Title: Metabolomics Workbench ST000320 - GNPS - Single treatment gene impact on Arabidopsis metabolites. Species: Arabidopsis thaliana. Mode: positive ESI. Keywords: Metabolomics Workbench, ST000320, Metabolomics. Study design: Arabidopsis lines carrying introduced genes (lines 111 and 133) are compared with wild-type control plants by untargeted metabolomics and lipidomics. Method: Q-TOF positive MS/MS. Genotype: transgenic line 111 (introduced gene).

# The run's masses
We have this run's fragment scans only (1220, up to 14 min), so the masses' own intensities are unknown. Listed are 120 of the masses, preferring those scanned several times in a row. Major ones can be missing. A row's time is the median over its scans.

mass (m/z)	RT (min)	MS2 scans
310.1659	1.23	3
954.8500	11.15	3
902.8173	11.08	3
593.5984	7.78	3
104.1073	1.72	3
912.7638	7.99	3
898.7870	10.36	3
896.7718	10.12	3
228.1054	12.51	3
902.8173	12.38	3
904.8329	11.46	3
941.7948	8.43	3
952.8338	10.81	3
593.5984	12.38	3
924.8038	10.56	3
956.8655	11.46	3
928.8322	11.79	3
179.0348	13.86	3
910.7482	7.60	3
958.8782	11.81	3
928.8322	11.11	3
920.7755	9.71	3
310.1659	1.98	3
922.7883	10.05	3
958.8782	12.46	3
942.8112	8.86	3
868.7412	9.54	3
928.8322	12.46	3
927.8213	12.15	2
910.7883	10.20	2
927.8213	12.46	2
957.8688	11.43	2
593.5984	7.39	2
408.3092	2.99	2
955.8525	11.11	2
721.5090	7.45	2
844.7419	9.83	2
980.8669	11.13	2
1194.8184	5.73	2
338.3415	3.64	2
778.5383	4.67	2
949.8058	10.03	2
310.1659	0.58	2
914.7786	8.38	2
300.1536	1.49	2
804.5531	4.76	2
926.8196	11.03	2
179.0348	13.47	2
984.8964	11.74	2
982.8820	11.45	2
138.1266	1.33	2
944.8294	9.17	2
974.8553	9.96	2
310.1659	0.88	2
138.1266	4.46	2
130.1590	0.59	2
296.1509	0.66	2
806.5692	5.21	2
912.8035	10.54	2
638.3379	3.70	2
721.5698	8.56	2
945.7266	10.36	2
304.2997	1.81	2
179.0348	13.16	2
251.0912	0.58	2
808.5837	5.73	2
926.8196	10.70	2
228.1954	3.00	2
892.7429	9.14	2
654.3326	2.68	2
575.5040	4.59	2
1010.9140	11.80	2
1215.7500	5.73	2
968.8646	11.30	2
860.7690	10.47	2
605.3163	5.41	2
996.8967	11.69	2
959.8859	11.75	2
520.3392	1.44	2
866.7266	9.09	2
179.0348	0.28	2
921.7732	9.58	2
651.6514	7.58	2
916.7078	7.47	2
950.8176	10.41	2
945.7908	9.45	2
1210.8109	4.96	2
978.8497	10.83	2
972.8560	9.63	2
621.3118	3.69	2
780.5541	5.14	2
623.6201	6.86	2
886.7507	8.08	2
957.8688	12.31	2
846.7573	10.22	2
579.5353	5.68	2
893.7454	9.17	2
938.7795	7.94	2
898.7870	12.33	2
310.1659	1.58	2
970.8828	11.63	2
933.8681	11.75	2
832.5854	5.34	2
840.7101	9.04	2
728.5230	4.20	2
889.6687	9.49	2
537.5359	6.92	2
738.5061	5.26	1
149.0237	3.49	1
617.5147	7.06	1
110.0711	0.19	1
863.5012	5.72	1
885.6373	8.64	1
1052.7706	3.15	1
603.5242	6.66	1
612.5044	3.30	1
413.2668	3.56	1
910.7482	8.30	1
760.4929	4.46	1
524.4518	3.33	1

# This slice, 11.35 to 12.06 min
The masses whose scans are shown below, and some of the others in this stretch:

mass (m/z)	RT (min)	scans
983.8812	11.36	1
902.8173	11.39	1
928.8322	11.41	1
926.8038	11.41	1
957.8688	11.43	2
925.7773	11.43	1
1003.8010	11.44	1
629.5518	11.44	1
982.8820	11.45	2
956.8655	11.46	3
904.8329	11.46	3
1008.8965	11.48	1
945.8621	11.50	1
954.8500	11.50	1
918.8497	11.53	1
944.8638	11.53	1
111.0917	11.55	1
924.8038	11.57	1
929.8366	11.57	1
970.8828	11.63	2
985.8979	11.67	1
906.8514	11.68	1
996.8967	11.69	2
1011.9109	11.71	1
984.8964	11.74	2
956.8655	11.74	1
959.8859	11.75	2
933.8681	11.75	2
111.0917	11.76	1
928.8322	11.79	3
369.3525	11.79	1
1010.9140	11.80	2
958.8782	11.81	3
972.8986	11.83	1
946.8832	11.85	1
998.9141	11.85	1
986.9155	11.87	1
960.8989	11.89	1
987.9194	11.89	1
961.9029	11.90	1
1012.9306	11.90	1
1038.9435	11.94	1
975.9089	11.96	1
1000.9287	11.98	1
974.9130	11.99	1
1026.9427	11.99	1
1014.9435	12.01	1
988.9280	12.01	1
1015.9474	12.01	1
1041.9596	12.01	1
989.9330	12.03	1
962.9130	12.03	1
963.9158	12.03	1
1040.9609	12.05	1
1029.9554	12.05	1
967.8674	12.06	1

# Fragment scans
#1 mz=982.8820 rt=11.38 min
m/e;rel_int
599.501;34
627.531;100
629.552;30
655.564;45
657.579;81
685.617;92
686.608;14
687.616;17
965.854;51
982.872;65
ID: Lipid: TG 60:5 (C63H112O6, [M+NH4]+).
Peak assignments: 982.872 C63H116NO6+ (precursor); 965.854 C63H113O6+ loss of NH3; 687.616 C44H81NO4+•; 686.608 C44H80NO4+; 685.617 C45H81O4+; 657.579 C43H77O4+; 655.564 C43H75O4+; 629.552 C41H73O4+; 599.501 C39H67O4+

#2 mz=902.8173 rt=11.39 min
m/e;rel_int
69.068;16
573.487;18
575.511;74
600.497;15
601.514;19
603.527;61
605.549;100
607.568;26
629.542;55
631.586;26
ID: The ion is C57H108NO6+. Confidence 0.99.
Peak assignments: 631.586 C38H79O6+; 629.542 C40H71NO4+•; 607.568 C39H75O4+; 605.549 C39H73O4+; 573.487 C37H65O4+

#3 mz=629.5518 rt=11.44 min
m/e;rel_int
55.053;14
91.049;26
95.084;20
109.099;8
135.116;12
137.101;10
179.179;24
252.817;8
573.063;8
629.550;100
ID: Tentative composition C41H73O4+.

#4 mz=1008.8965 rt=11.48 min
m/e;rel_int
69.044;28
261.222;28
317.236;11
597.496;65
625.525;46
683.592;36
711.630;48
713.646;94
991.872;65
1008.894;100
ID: The ion is C65H118NO6+. Confidence 0.97. Likely class: Glycerolipids.
Peak assignments: 1008.894 C65H118NO6+ (precursor); 991.872 C65H115O6+ loss of NH3; 713.646 C47H85O4+; 711.630 C47H83O4+; 317.236 C20H31NO2+•; 261.222 C18H29O+

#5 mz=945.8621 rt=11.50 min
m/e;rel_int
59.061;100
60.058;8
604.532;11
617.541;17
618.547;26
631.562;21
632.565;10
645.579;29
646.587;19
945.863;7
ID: The ion is C59H113N2O6+. Another ion of the same compound would help confirm this. Confidence 0.96.
Peak assignments: 945.863 C59H113N2O6+ (precursor); 631.562 C36H75N2O6+; 618.547 C39H72NO4+; 617.541 C39H71NO4+•; 604.532 C38H70NO4+; 59.061 C2H7N2+

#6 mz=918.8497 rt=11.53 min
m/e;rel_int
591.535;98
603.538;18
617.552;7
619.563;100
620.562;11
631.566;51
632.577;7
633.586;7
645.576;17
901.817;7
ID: triacylglycerol; TG 55:2; C58H108O6; [M+NH4]+.
Peak assignments: 633.586 C41H77O4+; 631.566 C41H75O4+; 620.562 C39H74NO4+; 619.563 C40H75O4+; 617.552 C40H73O4+; 603.538 C39H71O4+; 591.535 C38H71O4+

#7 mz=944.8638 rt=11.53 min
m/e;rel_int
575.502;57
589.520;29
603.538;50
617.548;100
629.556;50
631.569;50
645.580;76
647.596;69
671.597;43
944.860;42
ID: The ion is C60H114NO6+. Confidence 0.99.
Peak assignments: 944.860 C60H114NO6+ (precursor); 671.597 C44H79O4+; 647.596 C42H79O4+; 645.580 C42H77O4+; 631.569 C41H75O4+; 617.548 C40H73O4+; 603.538 C39H71O4+; 589.520 C38H69O4+; 575.502 C37H67O4+

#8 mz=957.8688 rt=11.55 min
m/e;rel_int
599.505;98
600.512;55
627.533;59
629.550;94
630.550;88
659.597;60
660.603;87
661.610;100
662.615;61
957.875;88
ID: The ion is C61H114NO6+. What was isolated is the M+1 isotope of that ion. Confidence 0.94.

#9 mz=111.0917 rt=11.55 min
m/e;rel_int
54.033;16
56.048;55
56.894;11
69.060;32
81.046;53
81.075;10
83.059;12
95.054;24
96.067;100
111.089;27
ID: The ion is C6H11N2+. This scan alone may not settle the call. Some main peaks are unassigned, so the spectrum may be mixed.

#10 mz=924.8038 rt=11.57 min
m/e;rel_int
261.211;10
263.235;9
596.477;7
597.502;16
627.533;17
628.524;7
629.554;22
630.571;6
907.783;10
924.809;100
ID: The ion is C59H106NO6+. Confidence 0.98. Likely class: Glycerolipids.
Peak assignments: 924.809 C59H106NO6+ (precursor); 630.571 C37H76NO6+; 629.554 C41H73O4+; 627.533 C41H71O4+; 596.477 C39H64O4+•; 261.211 C17H27NO+•

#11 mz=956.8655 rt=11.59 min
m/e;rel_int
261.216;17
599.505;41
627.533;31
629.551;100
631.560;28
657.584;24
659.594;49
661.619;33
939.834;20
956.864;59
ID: Lipid: TG 58:4 (C61H110O6, [M+NH4]+). Only the total of carbons and double bonds is known.
Peak assignments: 956.864 C61H114NO6+ (precursor); 939.834 C61H111O6+ loss of NH3; 659.594 C43H79O4+; 657.584 C43H77O4+; 629.551 C41H73O4+; 627.533 C41H71O4+; 599.505 C39H67O4+

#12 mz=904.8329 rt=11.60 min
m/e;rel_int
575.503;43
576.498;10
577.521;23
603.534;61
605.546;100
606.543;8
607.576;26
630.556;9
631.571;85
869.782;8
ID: [M+NH4]+ of TG 54:2, C57H106O6 (rule-based lipid annotation).
Peak assignments: 631.571 C41H75O4+; 606.543 C38H72NO4+; 603.534 C39H71O4+; 577.521 C37H69O4+; 576.498 C36H66NO4+; 575.503 C37H67O4+

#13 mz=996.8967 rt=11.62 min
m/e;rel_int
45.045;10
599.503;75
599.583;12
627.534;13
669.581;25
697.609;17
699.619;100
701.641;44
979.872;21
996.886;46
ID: The ion is C64H118NO6+. Confidence 0.94.
Peak assignments: 996.886 C64H118NO6+ (precursor); 979.872 C64H115O6+ loss of NH3; 701.641 C46H85O4+; 699.619 C45H81NO4+•; 697.609 C46H81O4+; 669.581 C44H77O4+; 627.534 C41H71O4+; 599.503 C39H67O4+

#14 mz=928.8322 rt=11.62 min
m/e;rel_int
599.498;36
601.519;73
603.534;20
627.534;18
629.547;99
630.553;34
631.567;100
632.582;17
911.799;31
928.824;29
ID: The ion is C59H110NO6+. Confidence 0.98. Likely class: Glycerolipids.
Peak assignments: 928.824 C59H110NO6+ (precursor); 632.582 C37H78NO6+; 631.567 C41H75O4+; 627.534 C41H71O4+; 603.534 C39H71O4+; 601.519 C39H69O4+

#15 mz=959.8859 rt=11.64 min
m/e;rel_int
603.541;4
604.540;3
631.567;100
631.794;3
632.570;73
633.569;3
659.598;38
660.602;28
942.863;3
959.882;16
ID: Tentative composition C61H116NO6+.

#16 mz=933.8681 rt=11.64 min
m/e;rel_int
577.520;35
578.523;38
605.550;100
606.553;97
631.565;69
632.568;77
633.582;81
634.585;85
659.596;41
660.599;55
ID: The ion is C59H114NO6+. What was isolated is the M+1 isotope of that ion.

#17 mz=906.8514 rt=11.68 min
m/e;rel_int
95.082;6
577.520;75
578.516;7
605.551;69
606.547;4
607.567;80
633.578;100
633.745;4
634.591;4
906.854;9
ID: [M+NH4]+ of TG 54:1, C57H108O6 (rule-based lipid annotation).
Peak assignments: 906.854 C57H112NO6+ (precursor); 633.578 C41H77O4+; 607.567 C39H75O4+; 606.547 C38H72NO4+; 605.551 C39H73O4+; 578.516 C36H68NO4+; 577.520 C37H69O4+

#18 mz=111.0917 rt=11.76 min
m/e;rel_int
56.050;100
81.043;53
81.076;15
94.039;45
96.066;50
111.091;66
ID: The ion is C6H11N2+.

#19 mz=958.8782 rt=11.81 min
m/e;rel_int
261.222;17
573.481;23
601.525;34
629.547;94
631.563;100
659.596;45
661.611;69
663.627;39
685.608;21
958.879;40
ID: Tentative composition C61H114NO6+. What was isolated is the M+2 isotope of that ion. Confidence 0.75.

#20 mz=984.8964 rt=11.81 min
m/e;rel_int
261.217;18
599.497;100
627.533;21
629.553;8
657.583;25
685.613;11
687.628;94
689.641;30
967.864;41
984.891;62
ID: Level 3: TG 60:4 | C63H114O6 | [M+NH4]+.
Peak assignments: 984.891 C63H118NO6+ (precursor); 967.864 C63H115O6+ loss of NH3; 689.641 C45H85O4+; 687.628 C45H83O4+; 685.613 C45H81O4+; 657.583 C43H77O4+; 629.553 C41H73O4+; 627.533 C41H71O4+

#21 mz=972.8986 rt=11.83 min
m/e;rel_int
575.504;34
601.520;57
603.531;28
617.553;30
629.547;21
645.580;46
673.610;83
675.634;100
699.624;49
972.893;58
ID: Lipid: TG 59:3 (C62H114O6, [M+NH4]+). Only the total of carbons and double bonds is known.
Peak assignments: 972.893 C62H118NO6+ (precursor); 675.634 C44H83O4+; 673.610 C44H81O4+; 645.580 C42H77O4+; 629.547 C41H73O4+; 617.553 C40H73O4+; 601.520 C39H69O4+; 575.504 C37H67O4+

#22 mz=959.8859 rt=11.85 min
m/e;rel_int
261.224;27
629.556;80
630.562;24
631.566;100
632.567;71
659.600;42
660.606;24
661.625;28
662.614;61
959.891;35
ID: The ion is C61H116NO6+. What was isolated is the M+1 isotope of that ion. Confidence 0.94.

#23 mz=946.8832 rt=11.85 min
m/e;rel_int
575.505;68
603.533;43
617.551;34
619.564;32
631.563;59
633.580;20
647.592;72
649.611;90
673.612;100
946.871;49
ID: triacylglycerol; TG 57:2; C60H112O6; [M+NH4]+.
Peak assignments: 946.871 C60H116NO6+ (precursor); 673.612 C44H81O4+; 649.611 C42H81O4+; 633.580 C41H77O4+; 631.563 C41H75O4+; 619.564 C40H75O4+; 617.551 C40H73O4+; 603.533 C39H71O4+; 575.505 C37H67O4+

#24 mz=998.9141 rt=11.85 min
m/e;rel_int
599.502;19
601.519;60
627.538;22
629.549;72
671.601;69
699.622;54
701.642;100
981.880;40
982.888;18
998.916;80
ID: [M+NH4]+ of TG 61:4, C64H116O6 (rule-based lipid annotation).
Peak assignments: 998.916 C64H120NO6+ (precursor); 982.888 C64H118O6+•; 981.880 C64H117O6+ loss of NH3; 701.642 C46H85O4+; 671.601 C44H79O4+; 629.549 C41H73O4+; 627.538 C41H71O4+; 601.519 C39H69O4+; 599.502 C39H67O4+

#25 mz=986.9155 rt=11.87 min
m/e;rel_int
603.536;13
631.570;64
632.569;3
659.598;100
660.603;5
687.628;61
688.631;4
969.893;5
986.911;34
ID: triacylglycerol; TG 60:3; C63H116O6; [M+NH4]+.
Peak assignments: 986.911 C63H120NO6+ (precursor); 687.628 C45H83O4+; 659.598 C43H79O4+; 631.570 C41H75O4+; 603.536 C39H71O4+

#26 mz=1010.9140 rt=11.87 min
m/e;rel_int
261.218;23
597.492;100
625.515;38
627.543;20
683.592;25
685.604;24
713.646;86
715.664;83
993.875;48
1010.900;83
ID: The ion is C65H120NO6+. Confidence 0.98.
Peak assignments: 1010.900 C65H120NO6+ (precursor); 715.664 C47H87O4+; 713.646 C47H85O4+; 685.604 C44H79NO4+•; 597.492 C39H65O4+

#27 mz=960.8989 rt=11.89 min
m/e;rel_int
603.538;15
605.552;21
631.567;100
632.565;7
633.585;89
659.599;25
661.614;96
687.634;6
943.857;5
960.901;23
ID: Lipid: TG 58:2 (C61H114O6, [M+NH4]+).
Peak assignments: 960.901 C61H118NO6+ (precursor); 661.614 C43H81O4+; 659.599 C43H79O4+; 633.585 C41H77O4+; 632.565 C40H74NO4+; 631.567 C41H75O4+; 605.552 C39H73O4+; 603.538 C39H71O4+

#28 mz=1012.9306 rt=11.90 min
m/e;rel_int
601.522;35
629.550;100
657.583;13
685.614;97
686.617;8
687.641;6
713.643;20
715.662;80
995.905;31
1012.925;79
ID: Lipid: TG 62:4 (C65H118O6, [M+NH4]+).
Peak assignments: 1012.925 C65H122NO6+ (precursor); 995.905 C65H119O6+ loss of NH3; 715.662 C47H87O4+; 713.643 C47H85O4+; 685.614 C45H81O4+; 657.583 C43H77O4+; 629.550 C41H73O4+; 601.522 C39H69O4+

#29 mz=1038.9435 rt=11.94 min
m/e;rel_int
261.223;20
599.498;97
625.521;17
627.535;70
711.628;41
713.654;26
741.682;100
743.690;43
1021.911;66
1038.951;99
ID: The ion is C67H124NO6+. Confidence 0.97.
Peak assignments: 1038.951 C67H124NO6+ (precursor); 1021.911 C67H121O6+ loss of NH3; 743.690 C49H91O4+; 711.628 C47H83O4+; 627.535 C41H71O4+; 625.521 C41H69O4+; 261.223 C18H29O+

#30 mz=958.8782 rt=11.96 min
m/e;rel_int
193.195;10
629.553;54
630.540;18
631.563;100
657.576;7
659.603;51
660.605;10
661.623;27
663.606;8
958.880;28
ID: The ion is C61H116NO6+.

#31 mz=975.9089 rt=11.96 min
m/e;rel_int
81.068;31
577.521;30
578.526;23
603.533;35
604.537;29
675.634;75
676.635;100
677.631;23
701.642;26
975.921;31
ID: The ion is C62H120NO6+. Confidence 0.91. Likely class: Glycerolipids. What was isolated is the M+1 isotope of that ion.

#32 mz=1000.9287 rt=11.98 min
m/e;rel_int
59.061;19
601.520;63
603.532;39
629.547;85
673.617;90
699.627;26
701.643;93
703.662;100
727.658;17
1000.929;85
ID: triacylglycerol; TG 61:3; C64H118O6; [M+NH4]+.
Peak assignments: 1000.929 C64H122NO6+ (precursor); 727.658 C48H87O4+; 703.662 C46H87O4+; 701.643 C46H85O4+; 699.627 C46H83O4+; 673.617 C44H81O4+; 629.547 C41H73O4+; 603.532 C39H71O4+; 601.520 C39H69O4+

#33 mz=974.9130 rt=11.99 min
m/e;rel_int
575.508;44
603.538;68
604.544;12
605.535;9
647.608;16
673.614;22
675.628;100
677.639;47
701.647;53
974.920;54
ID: triacylglycerol; TG 59:2; C62H116O6; [M+NH4]+. Only the total of carbons and double bonds is known.
Peak assignments: 974.920 C62H120NO6+ (precursor); 701.647 C46H85O4+; 675.628 C44H83O4+; 673.614 C44H81O4+; 603.538 C39H71O4+; 575.508 C37H67O4+

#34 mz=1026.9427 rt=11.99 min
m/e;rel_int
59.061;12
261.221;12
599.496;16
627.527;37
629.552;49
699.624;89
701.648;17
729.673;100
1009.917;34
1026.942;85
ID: The ion is C66H124NO6+. Confidence 0.95.
Peak assignments: 1026.942 C66H124NO6+ (precursor); 1009.917 C66H121O6+ loss of NH3; 729.673 C48H89O4+; 701.648 C46H85O4+; 629.552 C41H73O4+; 627.527 C40H69NO4+•; 261.221 C18H29O+

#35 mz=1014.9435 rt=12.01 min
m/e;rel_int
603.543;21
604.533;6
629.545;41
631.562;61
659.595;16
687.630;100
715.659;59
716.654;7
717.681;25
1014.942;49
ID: The ion is C65H124NO6+. Confidence 0.98. Likely class: Glycerolipids.
Peak assignments: 1014.942 C65H124NO6+ (precursor); 717.681 C47H89O4+; 716.654 C46H86NO4+; 715.659 C47H87O4+; 687.630 C45H83O4+; 659.595 C43H79O4+; 604.533 C38H70NO4+

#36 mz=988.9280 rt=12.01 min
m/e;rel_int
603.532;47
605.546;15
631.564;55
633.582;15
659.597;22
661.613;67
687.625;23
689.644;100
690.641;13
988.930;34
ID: Lipid: TG 60:2 (C63H118O6, [M+NH4]+).
Peak assignments: 988.930 C63H122NO6+ (precursor); 690.641 C44H84NO4+; 689.644 C45H85O4+; 661.613 C43H81O4+; 659.597 C43H79O4+; 633.582 C41H77O4+; 631.564 C41H75O4+; 603.532 C39H71O4+

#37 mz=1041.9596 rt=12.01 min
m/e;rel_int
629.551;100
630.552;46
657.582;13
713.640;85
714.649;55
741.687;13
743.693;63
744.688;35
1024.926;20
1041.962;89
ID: Tentative composition C67H126NO6+. What was isolated is the M+1 isotope of that ion. Confidence 0.87.

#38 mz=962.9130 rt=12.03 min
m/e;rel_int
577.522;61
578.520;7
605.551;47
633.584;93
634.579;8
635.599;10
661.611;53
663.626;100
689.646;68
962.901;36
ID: triacylglycerol; TG 58:1; C61H116O6; [M+NH4]+.
Peak assignments: 689.646 C45H85O4+; 663.626 C43H83O4+; 661.611 C43H81O4+; 635.599 C41H79O4+; 634.579 C40H76NO4+; 633.584 C41H77O4+; 605.551 C39H73O4+; 577.522 C37H69O4+

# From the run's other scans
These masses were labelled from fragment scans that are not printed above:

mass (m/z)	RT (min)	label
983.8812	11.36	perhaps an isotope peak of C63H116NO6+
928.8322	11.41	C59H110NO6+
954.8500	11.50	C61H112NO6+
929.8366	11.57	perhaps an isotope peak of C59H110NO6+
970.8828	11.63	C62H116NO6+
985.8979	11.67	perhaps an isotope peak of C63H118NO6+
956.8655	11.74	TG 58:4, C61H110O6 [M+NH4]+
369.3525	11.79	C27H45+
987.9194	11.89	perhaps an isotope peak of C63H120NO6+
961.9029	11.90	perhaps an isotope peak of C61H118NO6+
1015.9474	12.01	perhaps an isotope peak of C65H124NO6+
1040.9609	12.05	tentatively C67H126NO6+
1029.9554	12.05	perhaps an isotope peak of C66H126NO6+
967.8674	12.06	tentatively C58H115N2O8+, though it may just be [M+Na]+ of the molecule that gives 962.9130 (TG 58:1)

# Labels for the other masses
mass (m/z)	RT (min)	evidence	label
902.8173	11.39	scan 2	C57H108NO6+
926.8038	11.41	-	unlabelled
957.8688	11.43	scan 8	perhaps an isotope peak of C61H114NO6+
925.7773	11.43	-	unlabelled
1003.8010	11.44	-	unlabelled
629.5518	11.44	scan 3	tentatively C41H73O4+
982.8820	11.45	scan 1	TG 60:5, C63H112O6 [M+NH4]+
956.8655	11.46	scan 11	TG 58:4, C61H110O6 [M+NH4]+
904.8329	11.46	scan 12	TG 54:2, C57H106O6 [M+NH4]+
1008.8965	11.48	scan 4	C65H118NO6+
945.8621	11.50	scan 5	probably C59H113N2O6+
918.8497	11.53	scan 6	TG 55:2, C58H108O6 [M+NH4]+
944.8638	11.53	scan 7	C60H114NO6+
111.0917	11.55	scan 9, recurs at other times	probably C6H11N2+ (the spectrum may be mixed) (perhaps background, or a peak's tail)
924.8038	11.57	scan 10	C59H106NO6+
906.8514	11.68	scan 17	TG 54:1, C57H108O6 [M+NH4]+
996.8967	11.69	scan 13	C64H118NO6+
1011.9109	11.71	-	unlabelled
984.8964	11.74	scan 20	TG 60:4, C63H114O6 [M+NH4]+
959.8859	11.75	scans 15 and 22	perhaps an isotope peak of C61H116NO6+
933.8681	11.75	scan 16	perhaps an isotope peak of C59H114NO6+
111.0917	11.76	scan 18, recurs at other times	probably C6H11N2+ (perhaps background, or a peak's tail)
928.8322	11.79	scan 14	C59H110NO6+
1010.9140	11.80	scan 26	C65H120NO6+
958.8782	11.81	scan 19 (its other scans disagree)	perhaps an isotope peak of C61H114NO6+
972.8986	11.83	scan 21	TG 59:3, C62H114O6 [M+NH4]+
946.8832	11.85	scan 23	TG 57:2, C60H112O6 [M+NH4]+
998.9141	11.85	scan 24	TG 61:4, C64H116O6 [M+NH4]+
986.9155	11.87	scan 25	TG 60:3, C63H116O6 [M+NH4]+
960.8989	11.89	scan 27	TG 58:2, C61H114O6 [M+NH4]+
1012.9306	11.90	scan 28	TG 62:4, C65H118O6 [M+NH4]+
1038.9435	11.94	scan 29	C67H124NO6+
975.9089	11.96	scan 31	perhaps an isotope peak of C62H120NO6+
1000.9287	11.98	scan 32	TG 61:3, C64H118O6 [M+NH4]+
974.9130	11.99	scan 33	TG 59:2, C62H116O6 [M+NH4]+
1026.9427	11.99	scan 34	C66H124NO6+
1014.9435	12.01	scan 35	C65H124NO6+
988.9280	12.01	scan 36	TG 60:2, C63H118O6 [M+NH4]+
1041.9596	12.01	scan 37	perhaps an isotope peak of C67H126NO6+
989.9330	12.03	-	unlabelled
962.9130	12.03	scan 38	TG 58:1, C61H116O6 [M+NH4]+
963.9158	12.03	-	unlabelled